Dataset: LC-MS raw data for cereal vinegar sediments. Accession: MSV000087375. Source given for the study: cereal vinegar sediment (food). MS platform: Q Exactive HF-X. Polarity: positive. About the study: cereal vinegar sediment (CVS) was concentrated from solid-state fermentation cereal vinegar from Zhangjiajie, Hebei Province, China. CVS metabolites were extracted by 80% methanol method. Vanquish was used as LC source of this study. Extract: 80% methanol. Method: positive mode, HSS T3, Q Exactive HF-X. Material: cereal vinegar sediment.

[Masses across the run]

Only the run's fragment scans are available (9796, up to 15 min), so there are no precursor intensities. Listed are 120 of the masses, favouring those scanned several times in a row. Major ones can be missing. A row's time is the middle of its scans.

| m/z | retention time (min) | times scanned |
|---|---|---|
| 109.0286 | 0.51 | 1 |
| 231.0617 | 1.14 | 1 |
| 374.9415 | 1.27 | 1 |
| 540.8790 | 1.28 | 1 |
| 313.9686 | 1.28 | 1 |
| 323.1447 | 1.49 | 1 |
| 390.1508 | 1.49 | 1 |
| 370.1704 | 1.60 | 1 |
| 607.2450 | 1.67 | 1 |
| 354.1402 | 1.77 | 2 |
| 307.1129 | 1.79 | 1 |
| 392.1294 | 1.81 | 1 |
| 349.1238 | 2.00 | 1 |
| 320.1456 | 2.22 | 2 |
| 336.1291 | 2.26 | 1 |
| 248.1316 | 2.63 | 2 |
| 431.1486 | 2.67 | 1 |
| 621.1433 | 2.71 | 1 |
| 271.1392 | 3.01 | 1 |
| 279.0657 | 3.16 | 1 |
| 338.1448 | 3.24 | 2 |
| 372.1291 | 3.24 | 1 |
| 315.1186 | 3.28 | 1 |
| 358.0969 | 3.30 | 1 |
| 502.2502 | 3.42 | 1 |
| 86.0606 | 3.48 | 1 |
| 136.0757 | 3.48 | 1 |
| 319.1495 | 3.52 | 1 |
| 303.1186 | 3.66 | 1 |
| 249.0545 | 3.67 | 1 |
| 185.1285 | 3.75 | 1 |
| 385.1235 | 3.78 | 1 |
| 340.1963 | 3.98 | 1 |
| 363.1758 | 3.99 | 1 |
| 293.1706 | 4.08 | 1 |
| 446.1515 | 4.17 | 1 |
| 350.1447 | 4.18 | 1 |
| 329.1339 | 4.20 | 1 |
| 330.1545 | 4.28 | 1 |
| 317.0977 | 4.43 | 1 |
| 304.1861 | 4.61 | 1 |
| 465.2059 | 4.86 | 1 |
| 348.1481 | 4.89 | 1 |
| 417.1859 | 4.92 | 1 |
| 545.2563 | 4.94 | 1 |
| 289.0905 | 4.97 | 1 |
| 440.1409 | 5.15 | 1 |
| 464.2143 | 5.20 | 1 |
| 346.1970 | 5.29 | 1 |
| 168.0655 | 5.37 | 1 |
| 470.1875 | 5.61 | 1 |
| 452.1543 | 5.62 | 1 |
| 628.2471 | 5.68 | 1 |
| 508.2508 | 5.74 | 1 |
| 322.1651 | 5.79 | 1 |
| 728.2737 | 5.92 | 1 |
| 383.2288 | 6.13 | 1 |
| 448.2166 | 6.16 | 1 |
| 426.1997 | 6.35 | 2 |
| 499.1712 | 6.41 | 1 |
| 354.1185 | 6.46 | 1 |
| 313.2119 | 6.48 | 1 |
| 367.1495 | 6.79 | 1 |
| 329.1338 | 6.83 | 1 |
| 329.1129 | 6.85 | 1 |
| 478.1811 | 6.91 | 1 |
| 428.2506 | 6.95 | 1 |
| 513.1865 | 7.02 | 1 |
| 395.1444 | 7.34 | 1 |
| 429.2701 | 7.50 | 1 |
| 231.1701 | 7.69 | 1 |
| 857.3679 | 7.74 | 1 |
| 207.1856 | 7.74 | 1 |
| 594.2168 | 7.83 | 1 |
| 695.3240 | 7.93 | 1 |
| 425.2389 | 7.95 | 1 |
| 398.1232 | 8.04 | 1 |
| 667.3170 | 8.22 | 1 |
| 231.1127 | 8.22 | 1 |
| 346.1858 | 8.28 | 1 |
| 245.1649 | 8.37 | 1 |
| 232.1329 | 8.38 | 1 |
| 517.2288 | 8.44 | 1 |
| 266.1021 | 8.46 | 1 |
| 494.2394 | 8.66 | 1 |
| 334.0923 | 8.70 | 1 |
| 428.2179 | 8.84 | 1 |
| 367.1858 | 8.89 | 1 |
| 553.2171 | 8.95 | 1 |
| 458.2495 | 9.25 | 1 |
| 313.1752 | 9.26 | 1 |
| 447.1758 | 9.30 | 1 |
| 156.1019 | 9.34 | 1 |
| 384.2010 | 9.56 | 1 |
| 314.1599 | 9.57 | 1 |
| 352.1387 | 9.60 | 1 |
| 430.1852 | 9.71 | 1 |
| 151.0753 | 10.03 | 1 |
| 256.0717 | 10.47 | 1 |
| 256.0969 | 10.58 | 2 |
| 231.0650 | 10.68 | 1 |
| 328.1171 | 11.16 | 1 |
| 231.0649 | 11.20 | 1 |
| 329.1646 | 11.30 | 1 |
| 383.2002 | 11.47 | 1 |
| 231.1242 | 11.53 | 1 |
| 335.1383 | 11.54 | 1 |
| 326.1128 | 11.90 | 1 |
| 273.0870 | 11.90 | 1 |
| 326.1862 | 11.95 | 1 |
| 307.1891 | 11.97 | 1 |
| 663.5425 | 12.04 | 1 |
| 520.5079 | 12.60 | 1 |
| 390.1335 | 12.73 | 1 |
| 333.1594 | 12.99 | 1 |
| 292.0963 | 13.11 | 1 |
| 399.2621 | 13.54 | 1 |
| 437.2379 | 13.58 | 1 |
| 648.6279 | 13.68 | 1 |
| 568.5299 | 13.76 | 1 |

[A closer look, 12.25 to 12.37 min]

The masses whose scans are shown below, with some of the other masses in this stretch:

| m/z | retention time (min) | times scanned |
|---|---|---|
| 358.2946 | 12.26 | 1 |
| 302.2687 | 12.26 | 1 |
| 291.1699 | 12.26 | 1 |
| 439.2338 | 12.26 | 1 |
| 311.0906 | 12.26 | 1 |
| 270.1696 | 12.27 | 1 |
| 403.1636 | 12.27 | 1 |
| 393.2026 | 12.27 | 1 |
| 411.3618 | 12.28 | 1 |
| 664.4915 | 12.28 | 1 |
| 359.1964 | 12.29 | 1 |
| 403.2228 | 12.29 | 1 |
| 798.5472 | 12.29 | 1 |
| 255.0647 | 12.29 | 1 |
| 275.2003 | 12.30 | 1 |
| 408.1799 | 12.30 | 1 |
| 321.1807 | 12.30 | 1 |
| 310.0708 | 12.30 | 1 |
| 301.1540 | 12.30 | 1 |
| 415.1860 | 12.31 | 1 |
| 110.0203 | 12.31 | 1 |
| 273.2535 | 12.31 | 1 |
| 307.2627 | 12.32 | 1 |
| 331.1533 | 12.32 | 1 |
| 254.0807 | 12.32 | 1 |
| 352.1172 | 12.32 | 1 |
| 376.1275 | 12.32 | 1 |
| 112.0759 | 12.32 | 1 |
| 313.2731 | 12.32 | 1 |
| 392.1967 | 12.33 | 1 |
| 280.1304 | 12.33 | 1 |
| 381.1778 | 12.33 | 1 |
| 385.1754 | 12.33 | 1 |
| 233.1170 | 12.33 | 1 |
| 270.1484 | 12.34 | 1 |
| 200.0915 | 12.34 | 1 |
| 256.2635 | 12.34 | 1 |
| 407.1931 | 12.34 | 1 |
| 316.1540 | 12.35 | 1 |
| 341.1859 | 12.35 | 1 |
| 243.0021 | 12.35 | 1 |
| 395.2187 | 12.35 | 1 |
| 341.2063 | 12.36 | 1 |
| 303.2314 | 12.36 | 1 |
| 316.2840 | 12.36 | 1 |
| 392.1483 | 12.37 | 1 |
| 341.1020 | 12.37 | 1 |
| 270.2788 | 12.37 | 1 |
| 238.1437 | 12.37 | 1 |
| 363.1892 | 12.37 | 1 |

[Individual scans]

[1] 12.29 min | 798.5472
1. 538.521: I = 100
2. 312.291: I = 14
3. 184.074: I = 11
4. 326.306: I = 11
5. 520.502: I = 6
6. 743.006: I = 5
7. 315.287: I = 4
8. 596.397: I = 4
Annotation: C40H81NO12P+; most likely C40H80NO12P as [M+H]+. No structure assigned. Estimated probability 0.97.
Annotated peaks: 184.074: C5H15NO4P+; 312.291: C19H38NO2+; 326.306: C20H40NO2+; 538.521: C34H68NO3+; 596.397: C29H59NO9P+

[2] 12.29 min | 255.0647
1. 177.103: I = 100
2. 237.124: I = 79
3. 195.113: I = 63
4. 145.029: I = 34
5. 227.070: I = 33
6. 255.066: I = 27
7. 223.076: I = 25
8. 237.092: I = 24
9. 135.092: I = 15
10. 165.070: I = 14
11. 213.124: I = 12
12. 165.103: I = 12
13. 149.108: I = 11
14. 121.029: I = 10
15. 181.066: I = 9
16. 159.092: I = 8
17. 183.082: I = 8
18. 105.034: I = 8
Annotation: Ion formula C15H11O4+; adduct and structure open. A better scan would help confirm this. Some main peaks are unassigned, so the spectrum may be mixed.

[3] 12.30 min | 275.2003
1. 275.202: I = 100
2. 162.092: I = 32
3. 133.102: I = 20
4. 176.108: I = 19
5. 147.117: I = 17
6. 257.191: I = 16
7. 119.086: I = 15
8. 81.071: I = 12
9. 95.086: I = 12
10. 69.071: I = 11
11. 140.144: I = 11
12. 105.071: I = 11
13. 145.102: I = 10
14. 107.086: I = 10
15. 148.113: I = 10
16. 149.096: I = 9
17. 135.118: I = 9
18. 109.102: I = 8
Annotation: Neutral losses: H2O to 257.191. Small ions: 147.117 C11H15+, 145.102 C11H13+, 140.144 C9H18N+, 135.118 C10H15+, 133.102 C10H13+, 119.086 C9H11+, 109.102 C8H13+, 107.086 C8H11+, 105.071 C8H9+, 95.086 C7H11+, 81.071 C6H9+, 69.071 C5H9+.

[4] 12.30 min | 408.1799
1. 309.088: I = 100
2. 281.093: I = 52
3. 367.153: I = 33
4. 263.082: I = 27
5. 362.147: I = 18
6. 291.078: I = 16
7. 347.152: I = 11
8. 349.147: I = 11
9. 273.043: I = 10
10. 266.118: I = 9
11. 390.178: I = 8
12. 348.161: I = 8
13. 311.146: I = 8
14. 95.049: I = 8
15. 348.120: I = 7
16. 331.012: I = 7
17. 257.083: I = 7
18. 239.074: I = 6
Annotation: No annotation.

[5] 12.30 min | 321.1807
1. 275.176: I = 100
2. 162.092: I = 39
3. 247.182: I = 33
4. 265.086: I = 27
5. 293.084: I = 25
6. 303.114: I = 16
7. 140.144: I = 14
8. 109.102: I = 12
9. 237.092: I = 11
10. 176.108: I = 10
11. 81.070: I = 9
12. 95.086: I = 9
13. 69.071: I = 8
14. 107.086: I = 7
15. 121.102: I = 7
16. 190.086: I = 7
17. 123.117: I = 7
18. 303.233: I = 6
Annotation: Ion formula C17H25N2O4+; adduct and structure open. Estimated probability 0.99.
Annotated peaks: 69.071: C5H9+; 81.070: C6H9+; 95.086: C7H11+; 107.086: C8H11+; 109.102: C8H13+; 121.102: C9H13+; 123.117: C9H15+; 140.144: C9H18N+; 162.092: C10H12NO+; 176.108: C11H14NO+; 190.086: C11H12NO2+; 247.182: C15H23N2O+; 275.176: C16H23N2O2+

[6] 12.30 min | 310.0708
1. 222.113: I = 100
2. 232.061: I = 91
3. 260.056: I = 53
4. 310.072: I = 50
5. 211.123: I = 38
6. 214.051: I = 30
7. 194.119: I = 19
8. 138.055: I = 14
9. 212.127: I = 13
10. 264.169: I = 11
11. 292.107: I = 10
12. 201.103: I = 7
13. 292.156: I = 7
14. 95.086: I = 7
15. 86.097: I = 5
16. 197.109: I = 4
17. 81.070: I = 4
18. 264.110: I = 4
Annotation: Small ions: 138.055 C7H8NO2+, 95.086 C7H11+.

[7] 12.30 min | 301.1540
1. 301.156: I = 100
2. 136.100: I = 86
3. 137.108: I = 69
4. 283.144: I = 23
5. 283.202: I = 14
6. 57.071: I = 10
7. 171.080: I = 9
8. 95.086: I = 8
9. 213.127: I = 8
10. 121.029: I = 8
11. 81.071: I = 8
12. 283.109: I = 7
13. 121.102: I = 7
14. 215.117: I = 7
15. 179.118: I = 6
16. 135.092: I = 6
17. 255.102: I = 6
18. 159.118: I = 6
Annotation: Best ion formula, uncertain: C17H21N2O3+. Estimated probability 0.63.
Annotated peaks: 57.071: C4H9+; 81.071: C6H9+; 95.086: C7H11+; 121.029: C7H5O2+; 121.102: C9H13+; 135.092: C8H11N2+; 136.100: C8H12N2+•; 137.108: C8H13N2+; 159.118: C12H15+; 179.118: C10H15N2O+; 255.102: C16H15O3+; 283.144: C17H19N2O2+; 301.156: C17H21N2O3+ precursor

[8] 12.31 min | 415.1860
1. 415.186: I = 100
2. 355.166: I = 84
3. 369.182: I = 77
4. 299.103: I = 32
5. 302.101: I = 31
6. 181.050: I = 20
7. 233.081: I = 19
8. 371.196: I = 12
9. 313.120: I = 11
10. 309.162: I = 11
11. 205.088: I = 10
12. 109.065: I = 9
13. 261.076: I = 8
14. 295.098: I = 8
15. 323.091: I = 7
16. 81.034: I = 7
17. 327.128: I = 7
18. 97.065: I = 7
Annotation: Best ion formula, uncertain: C22H27N2O6+. Estimated probability 0.80.
Annotated peaks: 81.034: C5H5O+; 97.065: C6H9O+; 109.065: C7H9O+; 181.050: C9H9O4+; 205.088: C12H13O3+; 233.081: C13H13O4+; 295.098: C18H15O4+; 299.103: C16H15N2O4+; 309.162: C19H21N2O2+; 313.120: C17H17N2O4+; 355.166: C20H23N2O4+; 369.182: C21H25N2O4+; 415.186: C22H27N2O6+ precursor

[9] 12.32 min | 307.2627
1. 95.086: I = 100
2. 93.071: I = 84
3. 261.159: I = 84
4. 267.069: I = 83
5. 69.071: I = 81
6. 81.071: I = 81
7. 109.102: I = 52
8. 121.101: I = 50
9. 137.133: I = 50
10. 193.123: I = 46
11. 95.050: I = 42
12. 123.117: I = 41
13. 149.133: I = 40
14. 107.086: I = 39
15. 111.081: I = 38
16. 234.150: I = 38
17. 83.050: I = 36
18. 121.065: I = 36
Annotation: Small ions: 149.133 C11H17+, 137.133 C10H17+, 123.117 C9H15+, 121.101 C9H13+, 121.065 C8H9O+, 111.081 C7H11O+, 109.102 C8H13+, 107.086 C8H11+, 95.086 C7H11+, 95.050 C6H7O+, 93.071 C7H9+, 83.050 C5H7O+, 81.071 C6H9+, 69.071 C5H9+.

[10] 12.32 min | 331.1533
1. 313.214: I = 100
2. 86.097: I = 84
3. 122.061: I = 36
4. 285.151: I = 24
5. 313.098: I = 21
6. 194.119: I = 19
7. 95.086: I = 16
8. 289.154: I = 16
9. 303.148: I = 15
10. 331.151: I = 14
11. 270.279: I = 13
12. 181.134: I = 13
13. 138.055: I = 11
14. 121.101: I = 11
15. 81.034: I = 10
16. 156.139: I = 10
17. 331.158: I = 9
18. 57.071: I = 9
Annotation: Small ions: 138.055 C7H8NO2+, 122.061 C7H8NO+, 95.086 C7H11+, 86.097 C5H12N+, 81.034 C5H5O+, 57.071 C4H9+.

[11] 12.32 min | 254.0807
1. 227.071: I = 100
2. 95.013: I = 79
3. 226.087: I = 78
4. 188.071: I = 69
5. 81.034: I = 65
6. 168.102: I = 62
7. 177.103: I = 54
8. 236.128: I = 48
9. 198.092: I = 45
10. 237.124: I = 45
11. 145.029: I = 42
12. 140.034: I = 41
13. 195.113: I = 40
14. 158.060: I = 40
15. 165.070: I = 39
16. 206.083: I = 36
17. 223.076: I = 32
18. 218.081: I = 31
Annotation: Ranked ion formulas (unconfirmed): C15H12NO3+ 0.68. Assuming C15H12NO3+: assigned ions: 227.071 C14H11O3+, 226.087 C14H12NO2+, 198.092 C13H12NO+, 188.071 C11H10NO2+, 165.070 C13H9+, 158.060 C10H8NO+, 145.029 C9H5O2+, 140.034 C6H6NO3+, 95.013 C5H3O2+, 81.034 C5H5O+. Neutral losses: HCN to 227.071, CO to 226.087.

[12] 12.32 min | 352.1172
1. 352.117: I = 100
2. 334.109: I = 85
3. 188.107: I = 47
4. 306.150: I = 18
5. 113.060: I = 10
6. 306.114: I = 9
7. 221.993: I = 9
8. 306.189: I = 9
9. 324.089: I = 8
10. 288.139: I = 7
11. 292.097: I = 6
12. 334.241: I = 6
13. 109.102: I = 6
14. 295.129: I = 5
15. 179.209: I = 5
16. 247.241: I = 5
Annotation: Ranked ion formulas (unconfirmed): C20H18NO5+ 0.88; C12H22N3O7S+ 0.11. The first would be C20H17NO5 as [M+H]+. Assuming C20H18NO5+: peaks explained: 334.109 C20H16NO4+, 324.089 C18H14NO5+, 306.114 C19H16NO3+, 188.107 C12H14NO+, 113.060 C6H9O2+. Neutral losses: H2O to 334.109, CH2O2 to 306.114.

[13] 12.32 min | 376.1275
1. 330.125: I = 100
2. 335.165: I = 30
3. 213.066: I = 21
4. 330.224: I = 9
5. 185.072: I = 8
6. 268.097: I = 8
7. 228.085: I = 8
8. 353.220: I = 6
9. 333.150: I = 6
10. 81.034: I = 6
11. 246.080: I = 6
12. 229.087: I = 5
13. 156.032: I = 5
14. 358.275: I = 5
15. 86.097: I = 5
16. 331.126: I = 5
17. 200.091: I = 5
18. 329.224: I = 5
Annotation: Neutral losses: CH2O2 to 330.125. Small ions: 81.034 C5H5O+.

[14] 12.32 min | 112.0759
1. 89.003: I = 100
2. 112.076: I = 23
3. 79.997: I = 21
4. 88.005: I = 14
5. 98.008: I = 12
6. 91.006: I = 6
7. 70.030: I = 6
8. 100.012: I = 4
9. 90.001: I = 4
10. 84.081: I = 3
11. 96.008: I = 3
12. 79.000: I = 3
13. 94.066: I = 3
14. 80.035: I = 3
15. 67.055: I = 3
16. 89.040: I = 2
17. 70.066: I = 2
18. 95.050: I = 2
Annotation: Best ion formula, uncertain: C6H10NO+. Another ion of the same compound would help confirm this. Some main peaks are unassigned, so the spectrum may be mixed.

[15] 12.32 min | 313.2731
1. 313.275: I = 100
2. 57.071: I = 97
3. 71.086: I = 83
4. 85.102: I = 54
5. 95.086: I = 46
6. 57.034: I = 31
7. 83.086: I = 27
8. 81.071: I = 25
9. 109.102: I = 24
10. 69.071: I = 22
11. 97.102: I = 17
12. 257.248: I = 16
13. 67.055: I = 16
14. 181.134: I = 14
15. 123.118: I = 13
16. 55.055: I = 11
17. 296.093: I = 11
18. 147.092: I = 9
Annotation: Likely the lipid MG 16:0 (C19H38O4, [M+H-H2O]+). Estimated probability 0.82.
Annotated peaks: 55.055: C4H7+; 57.034: C3H5O+; 57.071: C4H9+; 67.055: C5H7+; 69.071: C5H9+; 71.086: C5H11+; 81.071: C6H9+; 83.086: C6H11+; 85.102: C6H13+; 95.086: C7H11+; 97.102: C7H13+; 109.102: C8H13+; 123.118: C9H15+; 257.248: C16H33O2+; 313.275: C19H37O3+ precursor

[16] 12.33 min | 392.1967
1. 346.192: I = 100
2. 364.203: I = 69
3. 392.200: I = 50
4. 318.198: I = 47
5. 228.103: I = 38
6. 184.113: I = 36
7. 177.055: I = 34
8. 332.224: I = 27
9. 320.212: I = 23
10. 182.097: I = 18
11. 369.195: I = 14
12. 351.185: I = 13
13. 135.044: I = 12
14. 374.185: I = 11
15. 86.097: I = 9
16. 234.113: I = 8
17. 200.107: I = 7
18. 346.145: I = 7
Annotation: Ion formula C23H26N3O3+; adduct and structure open. Estimated probability 0.99.
Annotated peaks: 86.097: C5H12N+; 135.044: C8H7O2+; 177.055: C10H9O3+; 182.097: C13H12N+; 184.113: C13H14N+; 200.107: C13H14NO+; 228.103: C14H14NO2+; 234.113: C13H16NO3+; 318.198: C21H24N3+; 346.145: C22H20NO3+; 346.192: C22H24N3O+; 351.185: C22H25NO3+•; 364.203: C22H26N3O2+; 392.200: C23H26N3O3+ precursor

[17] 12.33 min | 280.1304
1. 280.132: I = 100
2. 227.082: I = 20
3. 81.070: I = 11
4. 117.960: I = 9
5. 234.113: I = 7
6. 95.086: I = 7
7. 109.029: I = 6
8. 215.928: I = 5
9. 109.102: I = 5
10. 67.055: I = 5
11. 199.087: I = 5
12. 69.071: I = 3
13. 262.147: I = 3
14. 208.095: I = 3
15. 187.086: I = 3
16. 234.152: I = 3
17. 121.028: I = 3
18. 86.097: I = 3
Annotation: Ion formula C16H19NNaO2+; adduct and structure open. Another ion of the same compound would help confirm this.

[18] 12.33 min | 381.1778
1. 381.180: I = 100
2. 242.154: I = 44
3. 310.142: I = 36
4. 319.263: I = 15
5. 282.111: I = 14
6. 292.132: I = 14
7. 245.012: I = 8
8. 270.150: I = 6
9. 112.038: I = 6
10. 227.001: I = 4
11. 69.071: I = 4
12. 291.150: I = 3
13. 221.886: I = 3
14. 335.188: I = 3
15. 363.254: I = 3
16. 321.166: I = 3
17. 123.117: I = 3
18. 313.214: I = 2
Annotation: Small ions: 123.117 C9H15+, 69.071 C5H9+.

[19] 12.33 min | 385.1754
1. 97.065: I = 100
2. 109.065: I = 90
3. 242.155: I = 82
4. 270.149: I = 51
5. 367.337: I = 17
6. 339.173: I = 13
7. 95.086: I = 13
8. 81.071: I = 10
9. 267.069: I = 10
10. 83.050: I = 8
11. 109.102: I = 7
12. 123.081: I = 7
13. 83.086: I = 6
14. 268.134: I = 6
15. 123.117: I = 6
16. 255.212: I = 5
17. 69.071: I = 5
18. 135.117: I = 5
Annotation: Level 4: C21H24N2O5 | [M+H]+.
Annotated peaks: 69.071: C5H9+; 81.071: C6H9+; 83.050: C5H7O+; 83.086: C6H11+; 95.086: C7H11+; 97.065: C6H9O+; 109.065: C7H9O+; 109.102: C8H13+; 123.081: C8H11O+; 123.117: C9H15+; 135.117: C10H15+; 242.155: C16H20NO+; 268.134: C17H18NO2+; 270.149: C17H20NO2+; 339.173: C20H23N2O3+

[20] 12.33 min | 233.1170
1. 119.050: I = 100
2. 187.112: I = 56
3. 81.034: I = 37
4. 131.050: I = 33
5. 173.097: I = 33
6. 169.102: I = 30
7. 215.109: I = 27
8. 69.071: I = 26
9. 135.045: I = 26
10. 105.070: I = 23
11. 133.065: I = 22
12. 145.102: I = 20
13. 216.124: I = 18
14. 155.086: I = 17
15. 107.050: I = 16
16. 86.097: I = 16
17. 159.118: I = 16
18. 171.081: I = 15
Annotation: Neutral losses: CH2O2 to 187.112, C2H4O2 to 173.097, CH2O2 + H2O to 169.102, C2H2O3 to 159.118. Small ions: 169.102 C13H13+, 159.118 C12H15+, 155.086 C12H11+, 145.102 C11H13+, 107.050 C7H7O+, 105.070 C8H9+, 86.097 C5H12N+, 81.034 C5H5O+, 69.071 C5H9+.

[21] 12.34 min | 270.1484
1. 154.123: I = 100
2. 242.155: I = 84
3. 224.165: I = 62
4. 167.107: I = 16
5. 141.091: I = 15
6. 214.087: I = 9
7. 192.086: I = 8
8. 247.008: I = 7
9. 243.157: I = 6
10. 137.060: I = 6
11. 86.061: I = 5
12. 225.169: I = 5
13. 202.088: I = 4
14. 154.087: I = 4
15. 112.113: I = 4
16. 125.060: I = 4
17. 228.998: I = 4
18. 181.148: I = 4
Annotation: Neutral losses: CO to 242.155. Small ions: 154.123 C9H16NO+, 141.091 C8H13O2+, 86.061 C4H8NO+.

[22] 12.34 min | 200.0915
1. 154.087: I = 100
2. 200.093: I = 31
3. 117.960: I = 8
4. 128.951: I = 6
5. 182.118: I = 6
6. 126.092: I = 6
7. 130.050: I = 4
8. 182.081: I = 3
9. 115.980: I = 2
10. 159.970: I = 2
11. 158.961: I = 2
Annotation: Ion formula C9H14NO4+; adduct and structure open. Estimated probability 0.99.
Annotated peaks: 126.092: C7H12NO+; 154.087: C8H12NO2+; 200.093: C9H14NO4+ precursor

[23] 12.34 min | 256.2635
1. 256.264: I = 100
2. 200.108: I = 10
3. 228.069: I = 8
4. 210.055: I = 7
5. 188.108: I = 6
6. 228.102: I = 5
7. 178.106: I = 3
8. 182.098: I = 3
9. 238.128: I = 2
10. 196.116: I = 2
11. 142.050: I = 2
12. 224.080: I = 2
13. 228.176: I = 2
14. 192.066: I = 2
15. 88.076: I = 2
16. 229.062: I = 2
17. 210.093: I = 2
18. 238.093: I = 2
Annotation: Best ion formula, uncertain: C16H34NO+. This spectrum alone may not be enough to confirm it.

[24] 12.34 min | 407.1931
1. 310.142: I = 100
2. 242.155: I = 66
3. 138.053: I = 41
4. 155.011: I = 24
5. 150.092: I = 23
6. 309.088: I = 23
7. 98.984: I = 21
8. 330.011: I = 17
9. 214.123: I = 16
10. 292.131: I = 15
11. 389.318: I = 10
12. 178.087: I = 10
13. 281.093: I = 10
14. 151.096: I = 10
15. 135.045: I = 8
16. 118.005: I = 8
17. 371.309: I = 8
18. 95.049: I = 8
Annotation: Small ions: 150.092 C9H12NO+, 95.049 C6H7O+.

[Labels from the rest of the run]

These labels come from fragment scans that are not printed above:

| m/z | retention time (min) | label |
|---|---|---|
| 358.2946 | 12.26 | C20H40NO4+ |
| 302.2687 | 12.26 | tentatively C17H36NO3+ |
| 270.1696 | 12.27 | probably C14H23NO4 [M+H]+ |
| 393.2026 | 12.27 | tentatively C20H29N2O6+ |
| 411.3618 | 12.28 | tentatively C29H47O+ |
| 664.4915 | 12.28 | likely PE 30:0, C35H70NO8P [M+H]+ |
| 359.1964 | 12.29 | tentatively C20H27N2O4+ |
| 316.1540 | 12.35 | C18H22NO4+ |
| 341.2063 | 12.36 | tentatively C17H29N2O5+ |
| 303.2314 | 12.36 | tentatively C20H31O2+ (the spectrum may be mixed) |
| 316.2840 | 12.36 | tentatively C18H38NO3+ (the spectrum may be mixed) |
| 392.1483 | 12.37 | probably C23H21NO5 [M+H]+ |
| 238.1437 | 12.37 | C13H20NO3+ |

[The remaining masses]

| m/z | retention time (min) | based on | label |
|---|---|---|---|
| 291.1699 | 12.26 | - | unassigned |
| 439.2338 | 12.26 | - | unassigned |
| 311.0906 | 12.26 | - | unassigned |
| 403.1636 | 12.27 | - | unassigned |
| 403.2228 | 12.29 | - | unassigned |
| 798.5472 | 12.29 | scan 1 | probably C40H80NO12P [M+H]+ |
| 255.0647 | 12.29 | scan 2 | probably C15H11O4+ (the spectrum may be mixed) |
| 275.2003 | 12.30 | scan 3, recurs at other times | unassigned (perhaps background, or a peak's tail) |
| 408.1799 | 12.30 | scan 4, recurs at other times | unassigned (perhaps background, or a peak's tail) |
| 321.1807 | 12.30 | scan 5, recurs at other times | C17H25N2O4+ (perhaps background, or a peak's tail) |
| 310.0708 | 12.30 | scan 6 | unassigned |
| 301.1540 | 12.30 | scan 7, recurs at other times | tentatively C17H21N2O3+ (perhaps background, or a peak's tail) |
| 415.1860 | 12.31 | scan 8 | tentatively C22H27N2O6+ |
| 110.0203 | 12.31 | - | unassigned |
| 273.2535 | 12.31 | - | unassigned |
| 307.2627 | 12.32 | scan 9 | unassigned |
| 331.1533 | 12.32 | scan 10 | unassigned |
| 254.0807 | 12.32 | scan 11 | unassigned |
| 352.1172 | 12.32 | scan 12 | unassigned |
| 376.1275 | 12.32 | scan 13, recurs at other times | unassigned (perhaps background, or a peak's tail) |
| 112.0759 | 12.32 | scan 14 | tentatively C6H10NO+ (the spectrum may be mixed) |
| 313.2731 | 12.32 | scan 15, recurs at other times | likely MG 16:0, C19H38O4 [M+H-H2O]+ (perhaps background, or a peak's tail) |
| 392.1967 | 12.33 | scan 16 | C23H26N3O3+ |
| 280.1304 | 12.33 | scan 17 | probably C16H19NNaO2+ |
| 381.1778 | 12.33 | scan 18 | unassigned |
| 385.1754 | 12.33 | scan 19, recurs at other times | probably C21H24N2O5 [M+H]+ (perhaps background, or a peak's tail) |
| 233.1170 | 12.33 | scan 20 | unassigned |
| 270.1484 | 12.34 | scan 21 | unassigned |
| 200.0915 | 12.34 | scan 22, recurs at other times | C9H14NO4+ (perhaps background, or a peak's tail) |
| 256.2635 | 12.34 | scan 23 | tentatively C16H34NO+ |
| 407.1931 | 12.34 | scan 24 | unassigned |
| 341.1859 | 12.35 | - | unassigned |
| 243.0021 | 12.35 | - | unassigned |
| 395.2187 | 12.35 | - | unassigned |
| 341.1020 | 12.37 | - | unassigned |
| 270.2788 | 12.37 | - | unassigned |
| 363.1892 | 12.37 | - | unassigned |